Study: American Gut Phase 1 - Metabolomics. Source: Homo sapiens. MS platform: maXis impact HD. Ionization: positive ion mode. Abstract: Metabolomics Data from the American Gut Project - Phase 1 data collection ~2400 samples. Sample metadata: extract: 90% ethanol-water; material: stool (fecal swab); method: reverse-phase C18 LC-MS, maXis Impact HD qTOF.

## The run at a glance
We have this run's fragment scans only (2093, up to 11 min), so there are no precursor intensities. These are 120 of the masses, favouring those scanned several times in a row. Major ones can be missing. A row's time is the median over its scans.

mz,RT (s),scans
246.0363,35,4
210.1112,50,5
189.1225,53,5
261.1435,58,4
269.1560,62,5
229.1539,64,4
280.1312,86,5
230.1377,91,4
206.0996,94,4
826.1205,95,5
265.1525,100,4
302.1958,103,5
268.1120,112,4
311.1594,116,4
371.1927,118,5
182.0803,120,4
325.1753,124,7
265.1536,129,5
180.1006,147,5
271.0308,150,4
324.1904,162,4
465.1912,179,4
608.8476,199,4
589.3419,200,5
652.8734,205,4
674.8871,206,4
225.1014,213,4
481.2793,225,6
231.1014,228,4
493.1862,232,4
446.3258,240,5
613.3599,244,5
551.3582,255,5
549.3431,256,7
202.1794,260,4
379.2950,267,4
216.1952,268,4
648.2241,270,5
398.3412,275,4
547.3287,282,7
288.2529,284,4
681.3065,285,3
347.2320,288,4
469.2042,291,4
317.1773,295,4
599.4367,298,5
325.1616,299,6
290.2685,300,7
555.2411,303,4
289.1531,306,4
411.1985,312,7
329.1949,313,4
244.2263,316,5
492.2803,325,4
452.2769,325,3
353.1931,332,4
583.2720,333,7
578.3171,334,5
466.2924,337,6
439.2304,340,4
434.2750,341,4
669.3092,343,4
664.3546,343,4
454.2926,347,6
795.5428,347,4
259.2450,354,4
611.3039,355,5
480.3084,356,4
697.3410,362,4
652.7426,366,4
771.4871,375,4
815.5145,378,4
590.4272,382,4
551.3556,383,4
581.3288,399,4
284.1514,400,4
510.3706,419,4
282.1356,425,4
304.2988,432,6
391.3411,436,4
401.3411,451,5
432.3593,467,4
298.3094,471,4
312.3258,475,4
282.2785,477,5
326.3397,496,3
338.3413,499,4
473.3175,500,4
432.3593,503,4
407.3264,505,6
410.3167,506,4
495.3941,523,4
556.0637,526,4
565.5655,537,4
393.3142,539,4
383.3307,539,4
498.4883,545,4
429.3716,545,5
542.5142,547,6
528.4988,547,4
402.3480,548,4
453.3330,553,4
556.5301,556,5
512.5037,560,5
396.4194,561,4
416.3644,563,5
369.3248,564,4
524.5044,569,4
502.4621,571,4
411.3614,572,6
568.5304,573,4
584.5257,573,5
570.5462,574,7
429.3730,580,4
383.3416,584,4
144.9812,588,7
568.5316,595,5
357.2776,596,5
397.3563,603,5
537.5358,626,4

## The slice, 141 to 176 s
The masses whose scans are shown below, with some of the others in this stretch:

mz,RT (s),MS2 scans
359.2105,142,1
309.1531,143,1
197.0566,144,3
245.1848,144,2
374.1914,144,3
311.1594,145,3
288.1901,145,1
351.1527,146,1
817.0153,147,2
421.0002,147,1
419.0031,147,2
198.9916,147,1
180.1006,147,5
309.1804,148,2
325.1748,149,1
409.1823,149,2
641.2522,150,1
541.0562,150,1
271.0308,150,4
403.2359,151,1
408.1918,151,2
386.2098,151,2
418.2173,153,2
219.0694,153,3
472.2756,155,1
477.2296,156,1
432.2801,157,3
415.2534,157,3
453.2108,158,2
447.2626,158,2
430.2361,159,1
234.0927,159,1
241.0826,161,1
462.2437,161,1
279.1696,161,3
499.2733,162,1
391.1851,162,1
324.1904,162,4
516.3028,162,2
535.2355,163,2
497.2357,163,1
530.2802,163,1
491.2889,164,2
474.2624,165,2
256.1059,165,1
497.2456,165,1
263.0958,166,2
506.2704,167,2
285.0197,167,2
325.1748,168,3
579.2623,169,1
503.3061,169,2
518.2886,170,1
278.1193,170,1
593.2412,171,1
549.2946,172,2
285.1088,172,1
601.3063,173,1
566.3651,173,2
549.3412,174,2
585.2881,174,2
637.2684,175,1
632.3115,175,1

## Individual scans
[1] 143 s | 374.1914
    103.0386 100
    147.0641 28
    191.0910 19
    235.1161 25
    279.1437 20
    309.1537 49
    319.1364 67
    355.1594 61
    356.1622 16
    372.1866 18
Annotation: Low-mass fragments fit 103.0386 C4H7O3+. No formula scored well. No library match.

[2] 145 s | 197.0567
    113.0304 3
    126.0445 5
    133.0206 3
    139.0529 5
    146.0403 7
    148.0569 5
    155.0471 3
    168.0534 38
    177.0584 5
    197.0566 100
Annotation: Ion formula probably C11H10NaO2+. Another ion of the same compound would help confirm this. (p = 0.84).
Annotated peaks:
139.0529 C11H7+
155.0471 C9H8NaO+ (loss of C2H2O)
197.0566 C11H10NaO2+ (precursor)

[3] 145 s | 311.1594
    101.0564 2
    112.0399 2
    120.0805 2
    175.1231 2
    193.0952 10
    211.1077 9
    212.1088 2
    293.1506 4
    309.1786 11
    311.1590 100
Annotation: Low-mass fragments fit 120.0805 C8H10N+, 112.0399 C5H6NO2+. No formula scored well. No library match.

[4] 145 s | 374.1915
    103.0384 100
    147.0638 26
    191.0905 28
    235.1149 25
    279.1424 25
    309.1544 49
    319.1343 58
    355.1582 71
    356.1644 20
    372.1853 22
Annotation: Low-mass fragments fit 103.0384 C4H7O3+. No formula scored well. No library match.

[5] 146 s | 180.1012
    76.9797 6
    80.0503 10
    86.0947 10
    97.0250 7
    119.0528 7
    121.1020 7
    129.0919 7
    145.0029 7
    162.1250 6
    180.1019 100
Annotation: C10H14NO2+; most likely C10H13NO2 as [M+H]+. No structure assigned.

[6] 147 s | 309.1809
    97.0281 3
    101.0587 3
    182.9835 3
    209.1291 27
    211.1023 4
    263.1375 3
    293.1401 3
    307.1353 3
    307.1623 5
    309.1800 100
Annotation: Ion formula probably C16H25N2O4+. (p = 0.58).
Annotated peaks:
97.0281 C5H5O2+
101.0587 C5H9O2+
209.1291 C11H17N2O2+
263.1375 C14H19N2O3+ (loss of C2H6O)
309.1800 C16H25N2O4+ (precursor)

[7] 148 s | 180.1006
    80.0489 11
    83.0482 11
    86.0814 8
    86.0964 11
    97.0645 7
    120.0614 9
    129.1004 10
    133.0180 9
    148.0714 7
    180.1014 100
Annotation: Ion formula probably C10H14NO2+.

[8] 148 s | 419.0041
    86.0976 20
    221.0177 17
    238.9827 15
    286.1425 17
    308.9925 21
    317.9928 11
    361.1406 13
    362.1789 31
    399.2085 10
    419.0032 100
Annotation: No formula scored well. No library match.

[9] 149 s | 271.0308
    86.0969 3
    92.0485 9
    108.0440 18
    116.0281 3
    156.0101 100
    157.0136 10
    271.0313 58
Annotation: [M+H]+, C9H10N4O2S2, c1(C)nnc(NS(=O)(=O)c2ccc(N)cc2)s1, sulfamethizole [level 2]. Belongs to Benzenoids / Benzene and substituted derivatives.
Annotated peaks:
92.0485 C6H6N+
108.0440 C6H6NO+
156.0101 C6H6NO2S+
271.0313 C9H11N4O2S2+ (precursor)

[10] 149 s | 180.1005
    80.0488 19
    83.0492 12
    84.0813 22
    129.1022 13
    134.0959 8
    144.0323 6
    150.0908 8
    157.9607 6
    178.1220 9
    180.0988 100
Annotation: Neutral losses: CH2O to 150.0908, CH2O2 to 134.0959. Low-mass fragments fit 134.0959 C9H12N+, 84.0813 C5H10N+, 80.0488 C5H6N+. No formula scored well. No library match.

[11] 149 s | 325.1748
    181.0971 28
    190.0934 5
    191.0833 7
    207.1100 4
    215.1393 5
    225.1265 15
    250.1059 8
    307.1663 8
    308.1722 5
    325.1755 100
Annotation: C16H25N2O5+; most likely C16H24N2O5 as [M+H]+. No structure assigned. A better scan would help confirm this. (p = 0.72).
Annotated peaks:
181.0971 C9H13N2O2+
191.0833 C15H11+
215.1393 C10H19N2O3+
250.1059 C13H16NO4+ (loss of C3H9NO)
325.1755 C16H25N2O5+ (precursor)

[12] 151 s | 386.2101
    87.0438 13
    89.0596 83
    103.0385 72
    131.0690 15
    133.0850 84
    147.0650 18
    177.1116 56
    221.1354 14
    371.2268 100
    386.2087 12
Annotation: Reads as magnesium adduct ion (MgC13H34N2O9+). A better scan would help confirm this. (p = 0.73)

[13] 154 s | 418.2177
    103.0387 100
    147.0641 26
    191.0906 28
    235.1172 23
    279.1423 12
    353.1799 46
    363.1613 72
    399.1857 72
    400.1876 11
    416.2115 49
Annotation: Low-mass fragments fit 103.0387 C4H7O3+. No formula scored well. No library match.

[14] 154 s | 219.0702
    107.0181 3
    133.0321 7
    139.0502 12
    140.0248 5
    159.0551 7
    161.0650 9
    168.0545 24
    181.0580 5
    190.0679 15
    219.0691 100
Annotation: No formula scored well. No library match.

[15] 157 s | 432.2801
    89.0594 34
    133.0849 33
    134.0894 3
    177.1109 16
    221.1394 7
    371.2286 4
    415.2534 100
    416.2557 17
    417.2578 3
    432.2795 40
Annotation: [M+NH4]+ of C18H38O10, probably Nonaethylene glycol, OCCOCCOCCOCCOCCOCCOCCOCCOCCO. (p = 0.87). Likely class: Organooxygen compounds.
Annotated peaks:
89.0594 C4H9O2+
133.0849 C6H13O3+
177.1109 C8H17O4+
415.2534 C18H39O10+ (loss of NH3)
432.2795 C18H42NO10+ (precursor)
Candidates for C18H38O10 [M+NH4]+, with the chance of each:
Nonaethylene glycol, OCCOCCOCCOCCOCCOCCOCCOCCOCCO, p=0.87
something else, p=0.13

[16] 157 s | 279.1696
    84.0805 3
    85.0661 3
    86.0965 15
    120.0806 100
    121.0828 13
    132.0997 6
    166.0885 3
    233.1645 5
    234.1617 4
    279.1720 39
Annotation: [M+H]+ of C15H22N2O3; a weak lead is Phenylalanylisoleucine, CCC(C)C(NC(=O)C(N)Cc1ccccc1)C(=O)O or something close to it. (p = 0.52). Likely class: Carboxylic acids and derivatives. A better scan would help confirm this.
Annotated peaks:
86.0965 C5H12N+
120.0806 C8H10N+
233.1645 C14H21N2O+ (loss of CH2O2)
279.1720 C15H23N2O3+ (precursor)

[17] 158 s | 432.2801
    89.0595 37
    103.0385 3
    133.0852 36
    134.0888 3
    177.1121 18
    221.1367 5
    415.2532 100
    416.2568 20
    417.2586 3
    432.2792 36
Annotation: [M+NH4]+ of C18H38O10, probably Nonaethylene glycol, OCCOCCOCCOCCOCCOCCOCCOCCOCCO. (p = 0.87).
Annotated peaks:
89.0595 C4H9O2+
133.0852 C6H13O3+
177.1121 C8H17O4+
221.1367 C10H21O5+
415.2532 C18H39O10+ (loss of NH3)
432.2792 C18H42NO10+ (precursor)
Candidates for C18H38O10 [M+NH4]+, with the chance of each:
Nonaethylene glycol, OCCOCCOCCOCCOCCOCCOCCOCCOCCO, p=0.87
something else, p=0.13

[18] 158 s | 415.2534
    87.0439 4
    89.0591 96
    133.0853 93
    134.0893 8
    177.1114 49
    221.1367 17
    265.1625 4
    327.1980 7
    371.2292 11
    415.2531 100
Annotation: Appears at about the same time as scan 15, and the two masses fit one molecule, C18H38O10, as [M+NH4]+ there and [M+H]+ here. Putatively Nonaethylene glycol (C18H38O10, [M+H]+): OCCOCCOCCOCCOCCOCCOCCOCCOCCO.
Annotated peaks:
87.0439 C4H7O2+
89.0591 C4H9O2+
133.0853 C6H13O3+
177.1114 C8H17O4+
221.1367 C10H21O5+
265.1625 C12H25O6+
327.1980 C14H31O8+ (loss of C4H8O2)
415.2531 C18H39O10+ (precursor)

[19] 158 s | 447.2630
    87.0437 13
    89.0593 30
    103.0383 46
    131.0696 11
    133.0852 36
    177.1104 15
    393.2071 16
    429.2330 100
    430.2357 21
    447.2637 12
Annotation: Low-mass fragments fit 103.0383 C4H7O3+, 89.0593 C4H9O2+, 87.0437 C4H7O2+. No formula scored well. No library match.

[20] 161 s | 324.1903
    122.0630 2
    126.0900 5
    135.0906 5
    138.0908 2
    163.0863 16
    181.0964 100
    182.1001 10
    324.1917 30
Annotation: C16H26N3O4+; most likely C16H25N3O4 as [M+H]+. No structure assigned. A better scan would help confirm this. (p = 0.75).
Annotated peaks:
126.0900 C7H12NO+
135.0906 C8H11N2+
163.0863 C9H11N2O+
181.0964 C9H13N2O2+
324.1917 C16H26N3O4+ (precursor)

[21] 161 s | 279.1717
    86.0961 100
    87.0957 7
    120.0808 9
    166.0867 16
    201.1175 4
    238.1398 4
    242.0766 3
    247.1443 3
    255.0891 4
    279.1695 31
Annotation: C15H23N2O3+; most likely C15H22N2O3 as [M+H]+. No structure assigned. (p = 0.78). Likely class: Carboxylic acids and derivatives.
Annotated peaks:
86.0961 C5H12N+
120.0808 C8H10N+
166.0867 C9H12NO2+
279.1695 C15H23N2O3+ (precursor)
Candidates for C15H22N2O3 [M+H]+, with the chance of each:
H-Leu-Phe-OH, CC(C)CC(N)C(=O)NC(Cc1ccccc1)C(=O)O, p=0.08
H-Ile-Phe, CCC(C)C(N)C(=O)NC(Cc1ccccc1)C(=O)O, p=0.05
something else, p=0.87

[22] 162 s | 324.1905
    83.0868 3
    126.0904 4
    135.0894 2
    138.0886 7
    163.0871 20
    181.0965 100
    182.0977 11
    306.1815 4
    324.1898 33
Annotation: Ion formula C16H26N3O4+; adduct and structure open. A better scan would help confirm this. (p = 0.93).
Annotated peaks:
163.0871 C9H11N2O+
181.0965 C9H13N2O2+
306.1815 C16H24N3O3+ (loss of H2O)
324.1898 C16H26N3O4+ (precursor)

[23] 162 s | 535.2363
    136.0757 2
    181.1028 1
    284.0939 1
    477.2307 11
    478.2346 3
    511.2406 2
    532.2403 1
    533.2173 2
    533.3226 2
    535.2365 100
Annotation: Low-mass fragments fit 136.0757 C8H10NO+. Tentative formulas, best first: C29H35N4O4S+ 0.13. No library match.

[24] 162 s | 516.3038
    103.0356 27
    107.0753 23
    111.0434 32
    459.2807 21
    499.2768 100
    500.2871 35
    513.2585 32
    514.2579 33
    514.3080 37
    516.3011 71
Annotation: Ion formula probably C22H46NO12+. A better scan would help confirm this.

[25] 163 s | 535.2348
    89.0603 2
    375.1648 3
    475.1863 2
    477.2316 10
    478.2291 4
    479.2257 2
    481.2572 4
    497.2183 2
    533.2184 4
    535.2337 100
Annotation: Low-mass fragments fit 89.0603 C4H9O2+. No formula scored well. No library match.

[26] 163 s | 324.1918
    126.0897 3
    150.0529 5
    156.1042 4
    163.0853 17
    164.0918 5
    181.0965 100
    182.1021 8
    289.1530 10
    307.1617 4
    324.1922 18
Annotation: Ion formula probably C16H26N3O4+. A better scan would help confirm this. (p = 0.90).
Annotated peaks:
150.0529 C8H8NO2+
163.0853 C9H11N2O+
164.0918 C6H14NO4+
181.0965 C9H13N2O2+
289.1530 C16H21N2O3+ (loss of H2O + NH3)
324.1922 C16H26N3O4+ (precursor)

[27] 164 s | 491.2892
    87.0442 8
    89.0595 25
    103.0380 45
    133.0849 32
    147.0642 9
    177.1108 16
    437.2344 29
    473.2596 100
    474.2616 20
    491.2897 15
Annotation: Ion formula probably C28H44O5P+. This spectrum alone may not be enough to confirm it.

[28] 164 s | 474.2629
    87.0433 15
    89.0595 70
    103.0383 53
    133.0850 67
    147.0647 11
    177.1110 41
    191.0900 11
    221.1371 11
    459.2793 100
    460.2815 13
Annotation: Low-mass fragments fit 103.0383 C4H7O3+, 89.0595 C4H9O2+, 87.0433 C4H7O2+. No formula scored well. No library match.

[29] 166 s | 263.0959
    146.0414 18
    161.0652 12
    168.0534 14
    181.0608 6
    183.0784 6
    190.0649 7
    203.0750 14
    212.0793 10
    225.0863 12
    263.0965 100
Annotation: Neutral losses: C2H4O2 to 203.0750. No formula scored well. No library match.

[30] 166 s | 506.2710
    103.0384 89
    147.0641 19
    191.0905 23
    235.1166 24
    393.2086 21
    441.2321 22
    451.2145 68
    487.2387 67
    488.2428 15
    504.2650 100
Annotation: Low-mass fragments fit 103.0384 C4H7O3+. No formula scored well. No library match.

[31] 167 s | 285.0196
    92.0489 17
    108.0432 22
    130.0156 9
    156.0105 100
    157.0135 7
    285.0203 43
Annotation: Putatively Sulfachloropyridazine (C10H9ClN4O2S, [M+H]+): Nc1ccc(S(=O)(=O)Nc2ccc(Cl)nn2)cc1 Ambiguous: Sulfaclozine (Nc1ccc(S(=O)(=O)Nc2cncc(Cl)n2)cc1) fits too. Compound class: Benzenoids > Benzene and substituted derivatives.
Annotated peaks:
92.0489 C6H6N+
108.0432 C6H6NO+
130.0156 C4H5ClN3+
156.0105 C6H6NO2S+
285.0203 C10H10ClN4O2S+ (precursor)

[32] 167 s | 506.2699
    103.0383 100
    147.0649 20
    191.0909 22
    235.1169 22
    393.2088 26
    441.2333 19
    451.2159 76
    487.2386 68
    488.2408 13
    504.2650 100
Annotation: Low-mass fragments fit 103.0383 C4H7O3+. No formula scored well. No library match.

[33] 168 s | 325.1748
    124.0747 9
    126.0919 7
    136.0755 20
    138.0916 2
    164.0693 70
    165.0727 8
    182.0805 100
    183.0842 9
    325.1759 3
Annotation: Ion formula probably C16H25N2O5+. This spectrum alone may not be enough to confirm it. (p = 0.71).
Annotated peaks:
124.0747 C7H10NO+
126.0919 C7H12NO+
136.0755 C8H10NO+
164.0693 C9H10NO2+
182.0805 C9H12NO3+
325.1759 C16H25N2O5+ (precursor)

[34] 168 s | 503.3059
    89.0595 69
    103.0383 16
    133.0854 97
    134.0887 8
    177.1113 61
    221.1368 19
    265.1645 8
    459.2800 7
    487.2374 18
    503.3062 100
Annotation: Tentative: undecaethylene glycol (C22H46O12, [M+H]+), OCCOCCOCCOCCOCCOCCOCCOCCOCCOCCOCCO, or a close isomer.
Annotated peaks:
89.0595 C4H9O2+
133.0854 C6H13O3+
177.1113 C8H17O4+
221.1368 C10H21O5+
265.1645 C12H25O6+
503.3062 C22H47O12+ (precursor)

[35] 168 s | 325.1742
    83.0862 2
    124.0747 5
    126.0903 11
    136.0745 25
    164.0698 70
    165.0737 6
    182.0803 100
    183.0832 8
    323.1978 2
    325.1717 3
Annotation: Ion formula probably C16H25N2O5+. Another ion of the same compound would help confirm this. (p = 0.57).
Annotated peaks:
124.0747 C7H10NO+
126.0903 C7H12NO+
136.0745 C8H10NO+
164.0698 C9H10NO2+
182.0803 C9H12NO3+
325.1717 C16H25N2O5+ (precursor)

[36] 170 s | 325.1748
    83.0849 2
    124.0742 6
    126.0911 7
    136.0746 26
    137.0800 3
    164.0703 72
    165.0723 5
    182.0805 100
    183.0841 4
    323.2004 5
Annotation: Ion formula probably C16H25N2O5+. This spectrum alone may not be enough to confirm it. (p = 0.70).
Annotated peaks:
124.0742 C7H10NO+
126.0911 C7H12NO+
136.0746 C8H10NO+
164.0703 C9H10NO2+
182.0805 C9H12NO3+

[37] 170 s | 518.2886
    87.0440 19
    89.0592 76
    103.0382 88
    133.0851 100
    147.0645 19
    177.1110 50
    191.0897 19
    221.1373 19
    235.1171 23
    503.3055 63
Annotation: Low-mass fragments fit 103.0382 C4H7O3+, 89.0592 C4H9O2+, 87.0440 C4H7O2+. No formula scored well. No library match.

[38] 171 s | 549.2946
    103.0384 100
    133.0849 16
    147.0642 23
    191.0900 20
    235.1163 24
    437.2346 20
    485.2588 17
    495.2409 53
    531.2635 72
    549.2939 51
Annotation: Low-mass fragments fit 103.0384 C4H7O3+. Tentative formulas, best first: C29H45N2O6S+ 0.15. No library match.

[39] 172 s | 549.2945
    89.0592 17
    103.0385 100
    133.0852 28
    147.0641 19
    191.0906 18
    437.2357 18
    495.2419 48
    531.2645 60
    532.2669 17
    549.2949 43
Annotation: Low-mass fragments fit 103.0385 C4H7O3+, 89.0592 C4H9O2+. Tentative formulas, best first: C29H45N2O6S+ 0.11. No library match.

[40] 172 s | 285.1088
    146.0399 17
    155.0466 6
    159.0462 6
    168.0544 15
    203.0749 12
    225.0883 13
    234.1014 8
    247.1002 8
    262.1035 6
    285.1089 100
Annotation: Ion formula probably C15H18NaO4+. A better scan would help confirm this.

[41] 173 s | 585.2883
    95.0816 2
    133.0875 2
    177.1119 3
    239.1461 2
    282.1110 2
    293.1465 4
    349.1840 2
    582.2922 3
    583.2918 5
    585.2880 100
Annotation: Ion formula probably C24H50KO13+. A better scan would help confirm this.

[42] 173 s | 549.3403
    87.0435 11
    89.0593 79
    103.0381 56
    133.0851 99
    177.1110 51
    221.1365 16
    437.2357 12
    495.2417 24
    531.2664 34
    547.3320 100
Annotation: Low-mass fragments fit 103.0381 C4H7O3+, 89.0593 C4H9O2+, 87.0435 C4H7O2+. No formula scored well. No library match.

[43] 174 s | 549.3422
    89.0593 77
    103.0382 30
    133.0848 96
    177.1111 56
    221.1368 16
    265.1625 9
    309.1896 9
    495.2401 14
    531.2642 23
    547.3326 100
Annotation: Low-mass fragments fit 103.0382 C4H7O3+, 89.0593 C4H9O2+. No formula scored well. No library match.

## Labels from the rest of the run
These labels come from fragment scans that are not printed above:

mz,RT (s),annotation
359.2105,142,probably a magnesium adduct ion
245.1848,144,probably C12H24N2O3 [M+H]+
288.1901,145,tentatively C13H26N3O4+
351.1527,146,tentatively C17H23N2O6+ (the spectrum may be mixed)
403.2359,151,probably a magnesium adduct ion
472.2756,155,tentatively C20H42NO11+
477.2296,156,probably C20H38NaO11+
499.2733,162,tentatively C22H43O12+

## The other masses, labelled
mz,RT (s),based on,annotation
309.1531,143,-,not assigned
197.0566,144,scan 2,"tentatively C11H10NaO2+, in a PEG-type series, so probably a contaminant"
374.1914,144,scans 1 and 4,not assigned
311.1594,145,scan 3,not assigned
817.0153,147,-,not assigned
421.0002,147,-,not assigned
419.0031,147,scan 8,not assigned
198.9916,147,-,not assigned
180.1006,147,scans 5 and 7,probably C10H13NO2 [M+H]+
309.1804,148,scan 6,tentatively C16H25N2O4+
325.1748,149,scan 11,probably C16H24N2O5 [M+H]+
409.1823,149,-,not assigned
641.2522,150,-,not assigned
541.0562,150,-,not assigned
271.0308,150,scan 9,"putatively sulfamethizole, C9H10N4O2S2 [M+H]+, often an added standard"
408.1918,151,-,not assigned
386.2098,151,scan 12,probably a magnesium adduct ion
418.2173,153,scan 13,not assigned
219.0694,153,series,"likely a PEG-type polymer or detergent, in a series 44.026 Da apart in neutral mass"
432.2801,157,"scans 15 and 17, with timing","probably [M+NH4]+ of the molecule that gives 415.2534 (putatively Nonaethylene glycol), usually a lab contaminant"
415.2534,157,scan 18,"putatively Nonaethylene glycol, C18H38O10 [M+H]+, usually a lab contaminant"
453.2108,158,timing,"probably [M+K]+ of the molecule that gives 415.2534 (putatively Nonaethylene glycol), usually a lab contaminant"
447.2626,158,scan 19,not assigned
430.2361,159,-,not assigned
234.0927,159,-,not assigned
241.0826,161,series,"likely a PEG-type polymer or detergent, in a series 44.026 Da apart in neutral mass"
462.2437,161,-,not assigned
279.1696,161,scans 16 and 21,"tentatively Phenylalanylisoleucine or an isomer, C15H22N2O3 [M+H]+"
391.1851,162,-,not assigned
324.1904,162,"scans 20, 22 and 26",probably C16H25N3O4 [M+H]+
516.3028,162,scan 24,tentatively C22H46NO12+
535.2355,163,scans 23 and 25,not assigned
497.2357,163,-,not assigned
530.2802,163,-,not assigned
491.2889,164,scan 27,tentatively C28H44O5P+
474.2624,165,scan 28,not assigned
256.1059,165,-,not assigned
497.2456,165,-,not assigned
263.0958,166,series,"likely a PEG-type polymer or detergent, in a series 44.026 Da apart in neutral mass"
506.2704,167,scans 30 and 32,not assigned
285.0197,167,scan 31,"putatively Sulfachloropyridazine or an isomer, C10H9ClN4O2S [M+H]+, often an added standard"
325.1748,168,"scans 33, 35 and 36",tentatively C16H25N2O5+
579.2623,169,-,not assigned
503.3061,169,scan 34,"tentatively undecaethylene glycol or an isomer, C22H46O12 [M+H]+, usually a lab contaminant"
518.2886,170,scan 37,not assigned
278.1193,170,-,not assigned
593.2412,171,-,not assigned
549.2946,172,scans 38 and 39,not assigned
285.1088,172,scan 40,"tentatively C15H18NaO4+, in a PEG-type series, so probably a contaminant"
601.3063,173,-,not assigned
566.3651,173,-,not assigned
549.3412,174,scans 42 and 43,not assigned
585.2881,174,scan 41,tentatively C24H50KO13+
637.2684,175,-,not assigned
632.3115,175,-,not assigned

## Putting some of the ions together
- At 157 s, 3 masses probably come from one molecule, putatively Nonaethylene glycol (C18H38O10), usually a lab contaminant: 415.2534 [M+H]+, 432.2801 [M+NH4]+ and 453.2108 [M+K]+.